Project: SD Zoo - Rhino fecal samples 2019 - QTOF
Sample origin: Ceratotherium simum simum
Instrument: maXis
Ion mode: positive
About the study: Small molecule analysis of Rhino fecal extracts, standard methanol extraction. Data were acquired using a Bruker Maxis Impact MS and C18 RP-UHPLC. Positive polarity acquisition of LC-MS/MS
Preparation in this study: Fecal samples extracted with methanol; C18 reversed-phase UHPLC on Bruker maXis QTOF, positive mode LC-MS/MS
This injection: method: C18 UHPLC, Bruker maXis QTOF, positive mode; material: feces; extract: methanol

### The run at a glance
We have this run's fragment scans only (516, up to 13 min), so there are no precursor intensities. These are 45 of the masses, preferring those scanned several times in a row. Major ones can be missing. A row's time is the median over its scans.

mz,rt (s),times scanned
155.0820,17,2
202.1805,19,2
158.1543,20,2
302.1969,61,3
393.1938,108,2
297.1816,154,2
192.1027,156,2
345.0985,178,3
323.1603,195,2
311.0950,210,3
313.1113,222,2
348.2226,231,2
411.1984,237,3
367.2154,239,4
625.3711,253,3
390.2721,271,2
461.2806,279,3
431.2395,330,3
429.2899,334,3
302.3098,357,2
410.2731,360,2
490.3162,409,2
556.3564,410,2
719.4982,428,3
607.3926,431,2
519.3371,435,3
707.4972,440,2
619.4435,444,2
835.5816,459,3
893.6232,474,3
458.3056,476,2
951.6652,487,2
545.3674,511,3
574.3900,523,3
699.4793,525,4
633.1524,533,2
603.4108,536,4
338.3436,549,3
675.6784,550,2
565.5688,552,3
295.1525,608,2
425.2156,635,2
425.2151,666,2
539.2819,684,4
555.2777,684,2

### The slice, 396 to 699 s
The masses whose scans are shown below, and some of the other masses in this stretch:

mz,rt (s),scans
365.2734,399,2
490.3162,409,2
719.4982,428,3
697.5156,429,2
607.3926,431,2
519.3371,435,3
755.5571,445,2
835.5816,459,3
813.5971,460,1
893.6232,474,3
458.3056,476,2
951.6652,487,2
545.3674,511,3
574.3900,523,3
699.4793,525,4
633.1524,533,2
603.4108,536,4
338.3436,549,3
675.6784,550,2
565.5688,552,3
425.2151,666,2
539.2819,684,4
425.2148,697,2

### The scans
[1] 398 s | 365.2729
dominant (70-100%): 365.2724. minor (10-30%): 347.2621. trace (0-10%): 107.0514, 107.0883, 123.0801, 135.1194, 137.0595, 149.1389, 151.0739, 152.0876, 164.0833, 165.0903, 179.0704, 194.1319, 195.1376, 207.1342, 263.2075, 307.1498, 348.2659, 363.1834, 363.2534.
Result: Ion C22H37O4+, likely [M+H]+ of C22H36O4; structure open.
Peaks: 365.2724 precursor; 347.2621 C22H35O3+; 179.0704 C10H11O3+; 165.0903 C10H13O2+; 137.0595 C8H9O2+; 123.0801 C8H11O+

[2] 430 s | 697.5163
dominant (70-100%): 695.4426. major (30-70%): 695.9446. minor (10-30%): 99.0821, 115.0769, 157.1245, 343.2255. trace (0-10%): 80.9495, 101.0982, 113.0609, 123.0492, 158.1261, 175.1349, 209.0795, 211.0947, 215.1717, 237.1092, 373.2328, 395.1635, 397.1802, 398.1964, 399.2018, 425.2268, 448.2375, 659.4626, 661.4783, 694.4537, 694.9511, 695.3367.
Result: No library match. Formula: undetermined. Small ions: 115.0769 C6H11O2+, 99.0821 C6H11O+.

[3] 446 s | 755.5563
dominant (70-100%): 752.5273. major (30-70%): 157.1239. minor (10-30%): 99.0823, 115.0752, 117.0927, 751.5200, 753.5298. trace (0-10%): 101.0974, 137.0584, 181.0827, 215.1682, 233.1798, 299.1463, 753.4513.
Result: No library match. Formula: undetermined. Small ions: 157.1239 C9H17O2+, 117.0927 C6H13O2+.

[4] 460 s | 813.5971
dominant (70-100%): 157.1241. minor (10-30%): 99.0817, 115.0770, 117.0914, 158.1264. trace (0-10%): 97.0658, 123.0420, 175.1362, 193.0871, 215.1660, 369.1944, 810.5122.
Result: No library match. Formula: undetermined. Small ions: 157.1241 C9H17O2+, 115.0770 C6H11O2+, 99.0817 C6H11O+.

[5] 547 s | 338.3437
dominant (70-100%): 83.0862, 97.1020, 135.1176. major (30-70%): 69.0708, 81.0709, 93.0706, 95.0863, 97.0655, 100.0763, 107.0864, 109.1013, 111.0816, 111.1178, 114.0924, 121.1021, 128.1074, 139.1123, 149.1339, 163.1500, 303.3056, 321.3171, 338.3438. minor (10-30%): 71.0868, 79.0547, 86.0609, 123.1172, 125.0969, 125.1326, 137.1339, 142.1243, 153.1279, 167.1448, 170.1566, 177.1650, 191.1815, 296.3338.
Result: Lipid FA 22:1 amide (C22H43NO, [M+H]+), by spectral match. (fatty acid amide).
Peaks: 338.3438 precursor; 321.3171 C22H41O+; 303.3056 C22H39+; 177.1650 C13H21+; 167.1448 C11H19O+; 163.1500 C12H19+; 153.1279 C10H17O+; 149.1339 C11H17+; 142.1243 C8H16NO+; 139.1123 C9H15O+; 137.1339 C10H17+; 135.1176 C10H15+; 128.1074 C7H14NO+; 125.1326 C9H17+; 125.0969 C8H13O+; 123.1172 C9H15+; 121.1021 C9H13+; 114.0924 C6H12NO+; 111.1178 C8H15+; 111.0816 C7H11O+; 109.1013 C8H13+; 107.0864 C8H11+; 100.0763 C5H10NO+; 97.1020 C7H13+; 97.0655 C6H9O+; 95.0863 C7H11+; 93.0706 C7H9+; 86.0609 C4H8NO+; 83.0862 C6H11+; 81.0709 C6H9+; 71.0868 C5H11+; 69.0708 C5H9+

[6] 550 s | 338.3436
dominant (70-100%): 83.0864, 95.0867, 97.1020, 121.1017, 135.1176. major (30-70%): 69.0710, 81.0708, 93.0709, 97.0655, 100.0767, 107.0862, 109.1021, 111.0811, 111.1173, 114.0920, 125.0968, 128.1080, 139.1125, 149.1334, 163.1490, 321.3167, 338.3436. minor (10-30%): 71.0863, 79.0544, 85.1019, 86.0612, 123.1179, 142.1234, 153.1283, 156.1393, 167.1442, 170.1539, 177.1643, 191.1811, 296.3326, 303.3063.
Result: Composition C22H44NO+; not identified further. Likely class: Fatty Acyls.
Peaks: 338.3436 precursor; 321.3167 C22H41O+; 303.3063 C22H39+; 296.3326 C20H42N+; 177.1643 C13H21+; 170.1539 C10H20NO+; 167.1442 C11H19O+; 163.1490 C12H19+; 156.1393 C9H18NO+; 153.1283 C10H17O+; 149.1334 C11H17+; 142.1234 C8H16NO+; 139.1125 C9H15O+; 135.1176 C10H15+; 128.1080 C7H14NO+; 125.0968 C8H13O+; 123.1179 C9H15+; 121.1017 C9H13+; 114.0920 C6H12NO+; 111.1173 C8H15+; 111.0811 C7H11O+; 109.1021 C8H13+; 107.0862 C8H11+; 100.0767 C5H10NO+; 97.1020 C7H13+; 97.0655 C6H9O+; 95.0867 C7H11+; 93.0709 C7H9+; 86.0612 C4H8NO+; 85.1019 C6H13+; 83.0864 C6H11+; 81.0708 C6H9+; 79.0544 C6H7+; 71.0863 C5H11+; 69.0710 C5H9+

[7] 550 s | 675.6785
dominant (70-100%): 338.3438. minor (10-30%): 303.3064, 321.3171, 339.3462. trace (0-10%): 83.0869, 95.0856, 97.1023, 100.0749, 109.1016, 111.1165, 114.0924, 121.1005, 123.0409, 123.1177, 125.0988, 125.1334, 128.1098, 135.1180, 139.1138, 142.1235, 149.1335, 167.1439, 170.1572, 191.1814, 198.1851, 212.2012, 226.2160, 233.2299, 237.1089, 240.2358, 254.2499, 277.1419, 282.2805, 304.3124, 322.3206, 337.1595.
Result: Elutes with scan 5, and the two masses fit one molecule, C22H43NO, as [M+H]+ there and [2M+H]+ here. The ion is then C44H87N2O2+.
Peaks: 338.3438 C22H44NO+; 321.3171 C22H41O+; 303.3064 C22H39+; 198.1851 C12H24NO+; 149.1335 C11H17+; 142.1235 C8H16NO+; 135.1180 C10H15+; 114.0924 C6H12NO+; 111.1165 C8H15+; 109.1016 C8H13+; 97.1023 C7H13+; 95.0856 C7H11+

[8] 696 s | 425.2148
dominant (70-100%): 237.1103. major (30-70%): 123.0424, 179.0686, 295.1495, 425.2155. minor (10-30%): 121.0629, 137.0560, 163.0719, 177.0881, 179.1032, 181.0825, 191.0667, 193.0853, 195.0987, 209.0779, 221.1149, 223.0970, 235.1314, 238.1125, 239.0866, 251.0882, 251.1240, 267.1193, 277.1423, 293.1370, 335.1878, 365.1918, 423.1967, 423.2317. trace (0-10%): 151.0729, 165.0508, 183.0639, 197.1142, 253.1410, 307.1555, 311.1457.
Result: Ion C20H34NaO8+, likely [M+Na]+ of C20H34O8; structure open.
Peaks: 425.2155 precursor; 365.1918 C18H30NaO6+; 335.1878 C19H27O5+; 311.1457 C14H24NaO6+; 307.1555 C17H23O5+; 293.1370 C14H22NaO5+; 277.1423 C14H22NaO4+; 267.1193 C12H20NaO5+; 253.1410 C12H22NaO4+; 251.0882 C11H16NaO5+; 237.1103 C11H18NaO4+; 235.1314 C12H20NaO3+; 223.0970 C12H15O4+; 221.1149 C11H18NaO3+; 209.0779 C9H14NaO4+; 197.1142 C9H18NaO3+; 195.0987 C9H16NaO3+; 183.0639 C7H12NaO4+; 179.0686 C8H12NaO3+; 177.0881 C9H14NaO2+; 151.0729 C7H12NaO2+; 123.0424 C5H8NaO2+; 121.0629 C6H10NaO+

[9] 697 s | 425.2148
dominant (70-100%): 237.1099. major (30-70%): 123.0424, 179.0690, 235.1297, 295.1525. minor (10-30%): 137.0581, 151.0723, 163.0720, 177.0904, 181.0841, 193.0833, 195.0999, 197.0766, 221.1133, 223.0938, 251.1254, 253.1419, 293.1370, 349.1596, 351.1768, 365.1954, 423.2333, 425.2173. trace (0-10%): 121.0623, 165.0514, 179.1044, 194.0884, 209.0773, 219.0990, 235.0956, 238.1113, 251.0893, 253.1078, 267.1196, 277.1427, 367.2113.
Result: Ion C20H34NaO8+, likely [M+Na]+ of C20H34O8; structure open.
Peaks: 425.2173 precursor; 365.1954 C18H30NaO6+; 351.1768 C17H28NaO6+; 295.1525 C14H24NaO5+; 293.1370 C14H22NaO5+; 277.1427 C14H22NaO4+; 267.1196 C12H20NaO5+; 253.1419 C12H22NaO4+; 253.1078 C13H17O5+; 251.1254 C12H20NaO4+; 251.0893 C11H16NaO5+; 237.1099 C11H18NaO4+; 235.1297 C12H20NaO3+; 235.0956 C11H16NaO4+; 223.0938 C10H16NaO4+; 219.0990 C11H16NaO3+; 195.0999 C9H16NaO3+; 193.0833 C9H14NaO3+; 181.0841 C8H14NaO3+; 179.1044 C9H16NaO2+; 179.0690 C8H12NaO3+; 151.0723 C7H12NaO2+; 137.0581 C6H10NaO2+; 123.0424 C5H8NaO2+; 121.0623 C6H10NaO+

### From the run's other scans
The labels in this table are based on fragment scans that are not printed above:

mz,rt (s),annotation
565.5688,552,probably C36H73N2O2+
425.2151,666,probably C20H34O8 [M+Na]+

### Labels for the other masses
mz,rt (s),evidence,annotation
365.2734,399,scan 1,probably C22H36O4 [M+H]+
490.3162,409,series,"probably a PEG-type polymer or detergent, one of a series 44.026 Da apart in neutral mass"
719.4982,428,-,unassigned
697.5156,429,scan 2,unassigned
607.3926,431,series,"probably a PEG-type polymer or detergent, one of a series 44.026 Da apart in neutral mass"
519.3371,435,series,"probably a PEG-type polymer or detergent, one of a series 44.026 Da apart in neutral mass"
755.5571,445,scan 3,unassigned
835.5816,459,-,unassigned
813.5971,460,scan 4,unassigned
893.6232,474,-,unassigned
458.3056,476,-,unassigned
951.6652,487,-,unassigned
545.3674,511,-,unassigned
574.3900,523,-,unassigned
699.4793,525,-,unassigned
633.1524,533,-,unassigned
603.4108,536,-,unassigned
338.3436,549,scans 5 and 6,"putatively FA 22:1 amide, C22H43NO [M+H]+, usually a lab contaminant"
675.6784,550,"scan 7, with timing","probably [2M+H]+ of the molecule that gives 338.3436 (putatively FA 22:1 amide), usually a lab contaminant"
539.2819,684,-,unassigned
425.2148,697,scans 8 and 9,probably C20H34O8 [M+Na]+

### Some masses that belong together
- At 549 s, 2 masses probably come from one molecule, putatively FA 22:1 amide (C22H43NO), usually a lab contaminant: 338.3436 [M+H]+ and 675.6784 [2M+H]+.